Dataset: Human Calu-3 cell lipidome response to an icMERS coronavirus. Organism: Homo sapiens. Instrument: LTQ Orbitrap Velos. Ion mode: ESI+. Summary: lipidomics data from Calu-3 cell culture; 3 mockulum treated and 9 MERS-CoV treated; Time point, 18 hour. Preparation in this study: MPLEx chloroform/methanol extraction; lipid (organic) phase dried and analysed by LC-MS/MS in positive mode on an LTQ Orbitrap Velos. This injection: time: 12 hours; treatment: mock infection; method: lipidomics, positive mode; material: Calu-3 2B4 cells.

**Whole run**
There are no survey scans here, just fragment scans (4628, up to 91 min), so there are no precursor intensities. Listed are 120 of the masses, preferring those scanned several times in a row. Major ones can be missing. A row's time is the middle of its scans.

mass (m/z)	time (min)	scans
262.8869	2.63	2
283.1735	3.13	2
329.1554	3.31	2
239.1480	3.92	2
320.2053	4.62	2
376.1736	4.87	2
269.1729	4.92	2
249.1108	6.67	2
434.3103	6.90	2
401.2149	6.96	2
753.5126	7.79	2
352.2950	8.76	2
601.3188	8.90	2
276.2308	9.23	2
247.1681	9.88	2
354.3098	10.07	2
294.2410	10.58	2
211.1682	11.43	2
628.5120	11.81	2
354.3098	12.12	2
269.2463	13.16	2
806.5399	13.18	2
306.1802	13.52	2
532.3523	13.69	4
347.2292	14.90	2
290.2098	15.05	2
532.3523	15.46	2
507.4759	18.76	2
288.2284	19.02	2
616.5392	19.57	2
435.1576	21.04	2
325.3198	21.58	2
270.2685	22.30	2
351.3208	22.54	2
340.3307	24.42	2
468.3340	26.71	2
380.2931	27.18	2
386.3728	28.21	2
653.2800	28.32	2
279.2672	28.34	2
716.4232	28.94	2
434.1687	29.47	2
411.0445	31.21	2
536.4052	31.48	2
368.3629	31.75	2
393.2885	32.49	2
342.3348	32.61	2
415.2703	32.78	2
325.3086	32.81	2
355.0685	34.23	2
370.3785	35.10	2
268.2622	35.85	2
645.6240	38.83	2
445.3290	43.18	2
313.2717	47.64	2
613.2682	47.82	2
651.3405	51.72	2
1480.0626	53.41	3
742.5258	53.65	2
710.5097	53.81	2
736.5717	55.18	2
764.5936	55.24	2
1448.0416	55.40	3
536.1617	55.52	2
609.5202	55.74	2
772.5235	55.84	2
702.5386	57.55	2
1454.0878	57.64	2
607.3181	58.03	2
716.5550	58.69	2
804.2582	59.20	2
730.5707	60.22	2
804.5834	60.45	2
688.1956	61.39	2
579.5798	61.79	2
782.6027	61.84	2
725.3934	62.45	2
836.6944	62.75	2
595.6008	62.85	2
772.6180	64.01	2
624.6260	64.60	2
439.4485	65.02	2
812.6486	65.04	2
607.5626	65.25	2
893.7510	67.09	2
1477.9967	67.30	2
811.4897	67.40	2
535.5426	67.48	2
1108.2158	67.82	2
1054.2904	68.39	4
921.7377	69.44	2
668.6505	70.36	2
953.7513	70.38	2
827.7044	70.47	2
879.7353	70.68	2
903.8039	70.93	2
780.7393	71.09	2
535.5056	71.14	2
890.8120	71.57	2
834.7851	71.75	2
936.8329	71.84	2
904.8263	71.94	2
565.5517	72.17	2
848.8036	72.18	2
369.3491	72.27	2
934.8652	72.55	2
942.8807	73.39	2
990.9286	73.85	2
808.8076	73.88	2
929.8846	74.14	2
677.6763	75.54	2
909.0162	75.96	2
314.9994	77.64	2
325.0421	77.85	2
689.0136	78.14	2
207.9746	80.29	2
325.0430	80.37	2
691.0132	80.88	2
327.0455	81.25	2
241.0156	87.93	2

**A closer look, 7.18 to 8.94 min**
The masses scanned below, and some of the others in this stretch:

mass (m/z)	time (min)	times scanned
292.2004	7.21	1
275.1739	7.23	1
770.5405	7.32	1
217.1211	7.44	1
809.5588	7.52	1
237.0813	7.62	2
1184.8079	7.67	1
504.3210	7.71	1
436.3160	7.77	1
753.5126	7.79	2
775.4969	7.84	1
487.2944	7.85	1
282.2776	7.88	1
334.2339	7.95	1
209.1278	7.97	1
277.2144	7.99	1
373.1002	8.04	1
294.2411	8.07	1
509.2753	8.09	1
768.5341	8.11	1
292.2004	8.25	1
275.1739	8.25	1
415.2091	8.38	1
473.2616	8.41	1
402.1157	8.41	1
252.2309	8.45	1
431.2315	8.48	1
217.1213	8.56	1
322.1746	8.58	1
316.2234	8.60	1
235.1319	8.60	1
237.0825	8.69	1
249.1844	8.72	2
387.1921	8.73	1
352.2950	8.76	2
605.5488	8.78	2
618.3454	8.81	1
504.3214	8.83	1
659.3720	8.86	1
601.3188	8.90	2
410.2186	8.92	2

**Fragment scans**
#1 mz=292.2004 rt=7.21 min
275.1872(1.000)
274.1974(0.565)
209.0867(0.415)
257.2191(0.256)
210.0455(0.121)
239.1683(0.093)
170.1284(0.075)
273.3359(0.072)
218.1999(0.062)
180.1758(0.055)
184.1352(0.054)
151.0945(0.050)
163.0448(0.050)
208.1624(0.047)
Best ion formula, uncertain: C16H26N3O2+. This scan alone may not settle the call. Much of the strong signal is not assigned to this ion.

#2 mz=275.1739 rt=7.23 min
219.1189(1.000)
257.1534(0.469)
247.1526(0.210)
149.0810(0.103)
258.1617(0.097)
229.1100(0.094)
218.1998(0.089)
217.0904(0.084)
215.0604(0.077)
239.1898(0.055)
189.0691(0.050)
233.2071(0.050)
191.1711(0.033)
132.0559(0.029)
Best ion formula, uncertain: C16H23N2O2+. This scan alone may not settle the call. Much of the strong signal is not assigned to this ion.

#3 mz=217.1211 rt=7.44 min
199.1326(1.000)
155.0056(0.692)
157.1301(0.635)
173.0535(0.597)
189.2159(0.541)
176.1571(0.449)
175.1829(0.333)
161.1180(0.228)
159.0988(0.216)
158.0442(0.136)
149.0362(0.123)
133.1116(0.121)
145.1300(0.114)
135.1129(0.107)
Best ion formula, uncertain: C14H17O2+. This scan alone may not settle the call. Much of the strong signal is not assigned to this ion.

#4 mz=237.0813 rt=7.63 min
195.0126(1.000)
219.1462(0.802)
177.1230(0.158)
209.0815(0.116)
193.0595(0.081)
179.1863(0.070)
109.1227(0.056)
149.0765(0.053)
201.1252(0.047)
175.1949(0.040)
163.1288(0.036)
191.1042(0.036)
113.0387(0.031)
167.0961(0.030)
Reads as inorganic or metal-containing ion. This scan alone may not settle the call. (p = 0.70)

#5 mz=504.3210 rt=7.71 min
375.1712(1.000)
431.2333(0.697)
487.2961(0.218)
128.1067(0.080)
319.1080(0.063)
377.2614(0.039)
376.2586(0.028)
Best ion formula, uncertain: C29H47NO4P+. (p = 0.59).
Peaks:
319.1080 = C17H20O4P+
375.1712 = C21H28O4P+
431.2333 = C25H36O4P+ (C4H11N lost)
487.2961 = C29H44O4P+ (NH3 lost)
Structure candidates for C29H43O4P [M+NH4]+, most likely first:
CC(C)(C)c1cc2c(c(C(C)(C)C)c1)OP(=O)(O)Oc1c(cc(C(C)(C)C)cc1C(C)(C)C)C2, p=47%
none of these, p=53%

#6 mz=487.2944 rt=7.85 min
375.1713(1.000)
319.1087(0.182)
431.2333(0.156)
[M+H]+ of C29H43O4P; best candidate, uncertain: CC(C)(C)c1cc2c(c(C(C)(C)C)c1)OP(=O)(O)Oc1c(cc(C(C)(C)C)cc1C(C)(C)C)C2. (p = 0.53).
Peaks:
319.1087 = C17H20O4P+
375.1713 = C21H28O4P+
431.2333 = C25H36O4P+ (C4H8 lost)
Structure candidates for C29H43O4P [M+H]+, most likely first:
CC(C)(C)c1cc2c(c(C(C)(C)C)c1)OP(=O)(O)Oc1c(cc(C(C)(C)C)cc1C(C)(C)C)C2, p=53%
CC(C)(C)c1ccc2c(C(C)(C)C)c1Cc1c(C(C)(C)C)ccc(c1C(C)(C)C)OP(=O)(O)O2, p=4%
COP1(=O)Oc2c(cc(C(C)(C)C)cc2C(C)(C)C)-c2cc(C(C)(C)C)cc(C(C)(C)C)c2O1, p=4%
CC(C)(C)c1cc2c(c(C(C)(C)C)c1)Cc1c(cc(C(C)(C)C)cc1C(C)(C)C)OP(=O)(O)O2, p=4%
none of these, p=35%

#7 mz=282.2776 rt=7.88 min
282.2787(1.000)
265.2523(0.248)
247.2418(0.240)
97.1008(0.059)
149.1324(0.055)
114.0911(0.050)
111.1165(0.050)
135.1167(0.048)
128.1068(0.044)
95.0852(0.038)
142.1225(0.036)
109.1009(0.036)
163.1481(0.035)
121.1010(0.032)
A weak lead: FA 18:1 amide, C18H35NO, [M+H]+. (p = 0.55).
Peaks:
95.0852 = C7H11+
97.1008 = C7H13+
109.1009 = C8H13+
111.1165 = C8H15+
114.0911 = C6H12NO+
121.1010 = C9H13+
128.1068 = C7H14NO+
135.1167 = C10H15+
142.1225 = C8H16NO+
149.1324 = C11H17+
247.2418 = C18H31+ (H2O + NH3 lost)
265.2523 = C18H33O+ (NH3 lost)
282.2787 = C18H36NO+ (precursor)

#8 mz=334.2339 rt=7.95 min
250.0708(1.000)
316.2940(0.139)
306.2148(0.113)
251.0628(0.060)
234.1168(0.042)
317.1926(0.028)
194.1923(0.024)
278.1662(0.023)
Composition C18H33NNaO3+; not identified further. This ion alone may not settle the call. Much of the strong signal is not assigned to this ion.

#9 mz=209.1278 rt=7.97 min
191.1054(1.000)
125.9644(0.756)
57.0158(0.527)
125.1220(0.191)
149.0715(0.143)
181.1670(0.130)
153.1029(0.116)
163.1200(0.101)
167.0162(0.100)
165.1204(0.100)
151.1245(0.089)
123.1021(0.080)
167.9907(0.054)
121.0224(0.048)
Best ion formula, uncertain: C11H17N2O2+. This scan alone may not settle the call. Much of the strong signal is not assigned to this ion.

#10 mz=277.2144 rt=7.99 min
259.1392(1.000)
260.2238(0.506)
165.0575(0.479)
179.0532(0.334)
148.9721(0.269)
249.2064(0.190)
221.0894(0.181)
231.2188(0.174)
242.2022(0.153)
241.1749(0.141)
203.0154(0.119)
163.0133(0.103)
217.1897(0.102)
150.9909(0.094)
Composition C18H29O2+; not identified further. This scan alone may not settle the call. Much of the strong signal is not assigned to this ion.

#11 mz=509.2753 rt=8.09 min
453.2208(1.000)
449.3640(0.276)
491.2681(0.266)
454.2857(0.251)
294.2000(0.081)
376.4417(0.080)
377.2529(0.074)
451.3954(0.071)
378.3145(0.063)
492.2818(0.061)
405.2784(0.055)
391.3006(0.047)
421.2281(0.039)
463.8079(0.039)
Best ion formula, uncertain: C29H43NaO4P+. This ion alone may not settle the call.

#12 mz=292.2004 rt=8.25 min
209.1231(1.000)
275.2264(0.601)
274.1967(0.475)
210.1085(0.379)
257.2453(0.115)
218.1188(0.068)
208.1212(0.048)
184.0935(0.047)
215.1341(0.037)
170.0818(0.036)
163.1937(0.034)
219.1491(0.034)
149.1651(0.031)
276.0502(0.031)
Best ion formula, uncertain: C16H26N3O2+. This scan alone may not settle the call. Much of the strong signal is not assigned to this ion.

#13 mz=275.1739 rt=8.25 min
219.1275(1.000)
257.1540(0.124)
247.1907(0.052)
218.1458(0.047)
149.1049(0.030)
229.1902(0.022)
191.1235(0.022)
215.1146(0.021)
Best ion formula, uncertain: C16H23N2O2+. This scan alone may not settle the call.

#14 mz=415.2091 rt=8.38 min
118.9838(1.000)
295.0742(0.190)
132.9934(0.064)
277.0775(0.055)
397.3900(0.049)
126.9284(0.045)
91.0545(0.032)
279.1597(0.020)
Best ion formula, uncertain: C24H31O6+. This scan alone may not settle the call. Much of the strong signal is not assigned to this ion.

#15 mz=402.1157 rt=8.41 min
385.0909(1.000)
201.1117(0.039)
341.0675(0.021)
Best ion formula, uncertain: C20H20NO8+. (p = 0.77).
Peaks:
385.0909 = C20H17O8+ (NH3 lost)

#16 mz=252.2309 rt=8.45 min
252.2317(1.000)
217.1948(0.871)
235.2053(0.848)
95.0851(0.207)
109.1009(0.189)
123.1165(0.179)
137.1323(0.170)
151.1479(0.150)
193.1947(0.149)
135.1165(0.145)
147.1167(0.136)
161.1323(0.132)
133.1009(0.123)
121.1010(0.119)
Ion C16H30NO+, likely [M+H]+ of C16H29NO; structure open. (p = 0.85).
Peaks:
95.0851 = C7H11+
109.1009 = C8H13+
121.1010 = C9H13+
123.1165 = C9H15+
133.1009 = C10H13+
135.1165 = C10H15+
137.1323 = C10H17+
151.1479 = C11H19+
193.1947 = C14H25+ (C2H5NO lost)
217.1948 = C16H25+ (H2O + NH3 lost)
235.2053 = C16H27O+ (NH3 lost)
252.2317 = C16H30NO+ (precursor)

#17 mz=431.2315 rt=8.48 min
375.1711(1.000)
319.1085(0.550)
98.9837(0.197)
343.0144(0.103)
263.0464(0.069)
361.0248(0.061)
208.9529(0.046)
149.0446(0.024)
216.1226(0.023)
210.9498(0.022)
Neutral losses: C4H8 to 375.1711. Candidate ion formulas, none certain: C25H36O4P+ 0.23.

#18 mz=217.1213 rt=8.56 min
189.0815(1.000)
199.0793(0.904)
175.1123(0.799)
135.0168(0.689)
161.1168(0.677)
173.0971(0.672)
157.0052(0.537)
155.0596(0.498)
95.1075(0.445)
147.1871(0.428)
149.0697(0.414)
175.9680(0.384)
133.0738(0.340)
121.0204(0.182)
Composition C14H17O2+; not identified further. This scan alone may not settle the call. Much of the strong signal is not assigned to this ion.

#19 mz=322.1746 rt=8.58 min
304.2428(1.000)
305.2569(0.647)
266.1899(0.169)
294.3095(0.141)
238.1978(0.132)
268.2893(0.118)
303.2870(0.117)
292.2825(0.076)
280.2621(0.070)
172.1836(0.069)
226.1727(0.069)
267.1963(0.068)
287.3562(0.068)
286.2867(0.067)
Best ion formula, uncertain: C16H24N3O4+. This scan alone may not settle the call. Much of the strong signal is not assigned to this ion.

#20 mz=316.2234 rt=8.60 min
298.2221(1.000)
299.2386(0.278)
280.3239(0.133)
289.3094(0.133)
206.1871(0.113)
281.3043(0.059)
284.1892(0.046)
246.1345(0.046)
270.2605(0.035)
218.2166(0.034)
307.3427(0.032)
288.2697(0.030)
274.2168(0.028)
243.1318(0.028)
Composition C18H31NNaO2+; not identified further. This ion alone may not settle the call. Much of the strong signal is not assigned to this ion.

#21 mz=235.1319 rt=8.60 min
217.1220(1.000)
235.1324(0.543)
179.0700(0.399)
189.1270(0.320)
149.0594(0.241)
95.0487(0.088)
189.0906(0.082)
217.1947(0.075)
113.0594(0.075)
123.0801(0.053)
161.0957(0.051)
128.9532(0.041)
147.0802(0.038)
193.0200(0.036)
Ion C14H19O3+, likely [M+H]+ of C14H18O3; structure open. (p = 0.97).
Peaks:
95.0487 = C6H7O+
113.0594 = C6H9O2+
123.0801 = C8H11O+
149.0594 = C9H9O2+ (C5H10O lost)
161.0957 = C11H13O+ (C3H6O2 lost)
179.0700 = C10H11O3+ (C4H8 lost)
189.0906 = C12H13O2+ (C2H6O lost)
189.1270 = C13H17O+ (CH2O2 lost)
217.1220 = C14H17O2+ (H2O lost)
235.1324 = C14H19O3+ (precursor)
Structure candidates for C14H18O3 [M+H]+, most likely first:
CCOc1ccc(C2(C(=O)O)CC2(C)C)cc1, p=6%
3-(4-ethoxyphenyl)-4-methylpent-2-enoic acid, CCOc1ccc(C(=CC(=O)O)C(C)C)cc1, p=4%
none of these, p=90%

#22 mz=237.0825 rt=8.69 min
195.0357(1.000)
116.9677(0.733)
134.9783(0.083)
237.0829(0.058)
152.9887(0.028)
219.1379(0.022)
Reads as inorganic or metal-containing ion. (p = 0.93)

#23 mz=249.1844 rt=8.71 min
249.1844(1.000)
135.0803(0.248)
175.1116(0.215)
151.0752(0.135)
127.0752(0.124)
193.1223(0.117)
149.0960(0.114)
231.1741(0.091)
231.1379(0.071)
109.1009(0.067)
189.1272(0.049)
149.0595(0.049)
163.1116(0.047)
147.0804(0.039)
Ion C16H25O2+, likely [M+H]+ of C16H24O2; structure open. (p = 0.98).
Peaks:
109.1009 = C8H13+
127.0752 = C7H11O2+
135.0803 = C9H11O+
147.0804 = C10H11O+
149.0595 = C9H9O2+
149.0960 = C10H13O+
151.0752 = C9H11O2+ (C7H14 lost)
163.1116 = C11H15O+ (C5H10O lost)
175.1116 = C12H15O+ (C4H10O lost)
189.1272 = C13H17O+ (C3H8O lost)
193.1223 = C12H17O2+ (C4H8 lost)
231.1741 = C16H23O+ (H2O lost)
249.1844 = C16H25O2+ (precursor)

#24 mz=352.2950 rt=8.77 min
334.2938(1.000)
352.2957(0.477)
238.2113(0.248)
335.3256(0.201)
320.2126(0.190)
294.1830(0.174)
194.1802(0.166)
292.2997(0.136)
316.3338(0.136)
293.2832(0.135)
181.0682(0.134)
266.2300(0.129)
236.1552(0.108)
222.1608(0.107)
Best ion formula, uncertain: C20H38N3O2+. This scan alone may not settle the call. Much of the strong signal is not assigned to this ion.

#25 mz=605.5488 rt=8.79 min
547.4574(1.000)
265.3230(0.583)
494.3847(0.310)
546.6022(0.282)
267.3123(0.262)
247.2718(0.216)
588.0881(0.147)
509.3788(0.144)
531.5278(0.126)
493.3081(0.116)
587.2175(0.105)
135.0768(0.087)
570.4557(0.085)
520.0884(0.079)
Composition C39H73O4+; not identified further. This scan alone may not settle the call. Much of the strong signal is not assigned to this ion.

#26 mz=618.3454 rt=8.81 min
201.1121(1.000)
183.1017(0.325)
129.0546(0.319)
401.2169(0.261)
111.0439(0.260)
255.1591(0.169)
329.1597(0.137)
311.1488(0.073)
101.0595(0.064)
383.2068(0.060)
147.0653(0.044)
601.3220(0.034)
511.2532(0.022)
[M+NH4]+ of C30H48O12; best candidate, uncertain: (AA-BD)3 cyclic, O=C1CCCCC(=O)OCCCCOC(=O)CCCCC(=O)OCCCCOC(=O)CCCCC(=O)OCCCCO1. (p = 0.67).
Peaks:
101.0595 = C5H9O2+
111.0439 = C6H7O2+
129.0546 = C6H9O3+
147.0653 = C6H11O4+
183.1017 = C10H15O3+
201.1121 = C10H17O4+
255.1591 = C14H23O4+
311.1488 = C16H23O6+
329.1597 = C16H25O7+
383.2068 = C20H31O7+
401.2169 = C20H33O8+
Structure candidates for C30H48O12 [M+NH4]+, most likely first:
(AA-BD)3 cyclic, O=C1CCCCC(=O)OCCCCOC(=O)CCCCC(=O)OCCCCOC(=O)CCCCC(=O)OCCCCO1, p=67%
none of these, p=33%

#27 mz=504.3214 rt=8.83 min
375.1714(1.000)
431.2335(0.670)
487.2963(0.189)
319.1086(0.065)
Best ion formula, uncertain: C29H47NO4P+. (p = 0.59).
Peaks:
319.1086 = C17H20O4P+
375.1714 = C21H28O4P+
431.2335 = C25H36O4P+ (C4H11N lost)
487.2963 = C29H44O4P+ (NH3 lost)
Structure candidates for C29H43O4P [M+NH4]+, most likely first:
CC(C)(C)c1cc2c(c(C(C)(C)C)c1)OP(=O)(O)Oc1c(cc(C(C)(C)C)cc1C(C)(C)C)C2, p=47%
none of these, p=53%

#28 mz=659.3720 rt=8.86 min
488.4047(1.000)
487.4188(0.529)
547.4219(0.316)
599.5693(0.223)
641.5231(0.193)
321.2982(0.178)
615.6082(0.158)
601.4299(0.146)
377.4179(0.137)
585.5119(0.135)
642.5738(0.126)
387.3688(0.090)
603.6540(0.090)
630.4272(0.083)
Composition C32H55N2O12+; not identified further. This ion alone may not settle the call. Much of the strong signal is not assigned to this ion.

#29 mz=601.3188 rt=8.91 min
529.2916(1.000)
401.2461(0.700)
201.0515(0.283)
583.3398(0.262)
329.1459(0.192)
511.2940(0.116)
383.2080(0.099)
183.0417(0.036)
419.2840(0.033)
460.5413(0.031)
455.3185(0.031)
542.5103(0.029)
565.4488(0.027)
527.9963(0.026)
Composition C30H49O12+; not identified further. This scan alone may not settle the call. Much of the strong signal is not assigned to this ion.

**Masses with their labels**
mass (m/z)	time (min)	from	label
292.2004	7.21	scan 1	tentatively C16H26N3O2+ (the spectrum may be mixed)
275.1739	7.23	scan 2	tentatively C16H23N2O2+ (the spectrum may be mixed)
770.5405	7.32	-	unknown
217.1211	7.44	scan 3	tentatively C14H17O2+ (the spectrum may be mixed)
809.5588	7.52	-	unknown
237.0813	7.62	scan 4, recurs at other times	probably an inorganic or metal-containing ion (perhaps background, or a peak's tail)
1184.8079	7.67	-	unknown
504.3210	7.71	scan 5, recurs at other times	tentatively C29H47NO4P+ (perhaps background, or a peak's tail)
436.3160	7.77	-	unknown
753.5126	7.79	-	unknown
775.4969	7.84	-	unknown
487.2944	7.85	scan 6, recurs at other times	tentatively CC(C)(C)c1cc2c(c(C(C)(C)C)c1)OP(=O)(O)Oc1c(cc(C(C)(C)C)cc1C(C)(C)C)C2, C29H43O4P [M+H]+, usually a lab contaminant (perhaps background, or a peak's tail)
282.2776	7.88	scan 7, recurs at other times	tentatively FA 18:1 amide, C18H35NO [M+H]+, usually a lab contaminant (perhaps background, or a peak's tail)
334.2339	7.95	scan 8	probably C18H33NNaO3+ (the spectrum may be mixed)
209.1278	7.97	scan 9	tentatively C11H17N2O2+ (the spectrum may be mixed)
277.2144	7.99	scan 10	probably C18H29O2+ (the spectrum may be mixed)
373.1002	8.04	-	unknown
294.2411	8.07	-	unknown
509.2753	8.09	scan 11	tentatively C29H43NaO4P+
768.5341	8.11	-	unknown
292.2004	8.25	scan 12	tentatively C16H26N3O2+ (the spectrum may be mixed)
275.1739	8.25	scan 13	tentatively C16H23N2O2+
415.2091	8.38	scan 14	tentatively C24H31O6+ (the spectrum may be mixed)
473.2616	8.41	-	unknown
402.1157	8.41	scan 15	tentatively C20H20NO8+
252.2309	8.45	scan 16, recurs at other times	probably C16H29NO [M+H]+ (perhaps background, or a peak's tail)
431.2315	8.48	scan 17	unknown
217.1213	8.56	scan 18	probably C14H17O2+ (the spectrum may be mixed)
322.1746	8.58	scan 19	tentatively C16H24N3O4+ (the spectrum may be mixed)
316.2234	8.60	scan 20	probably C18H31NNaO2+ (the spectrum may be mixed)
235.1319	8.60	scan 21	probably C14H18O3 [M+H]+
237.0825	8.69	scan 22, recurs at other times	probably an inorganic or metal-containing ion (perhaps background, or a peak's tail)
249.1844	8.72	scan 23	probably C16H24O2 [M+H]+
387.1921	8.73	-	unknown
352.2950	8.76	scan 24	tentatively C20H38N3O2+ (the spectrum may be mixed)
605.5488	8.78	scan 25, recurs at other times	probably C39H73O4+ (the spectrum may be mixed) (perhaps background, or a peak's tail)
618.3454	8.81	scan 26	tentatively (AA-BD)3 cyclic, C30H48O12 [M+NH4]+, usually a lab contaminant
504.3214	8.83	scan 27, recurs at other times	tentatively C29H47NO4P+ (perhaps background, or a peak's tail)
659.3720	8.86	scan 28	probably C32H55N2O12+ (the spectrum may be mixed)
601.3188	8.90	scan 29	probably C30H49O12+ (the spectrum may be mixed)
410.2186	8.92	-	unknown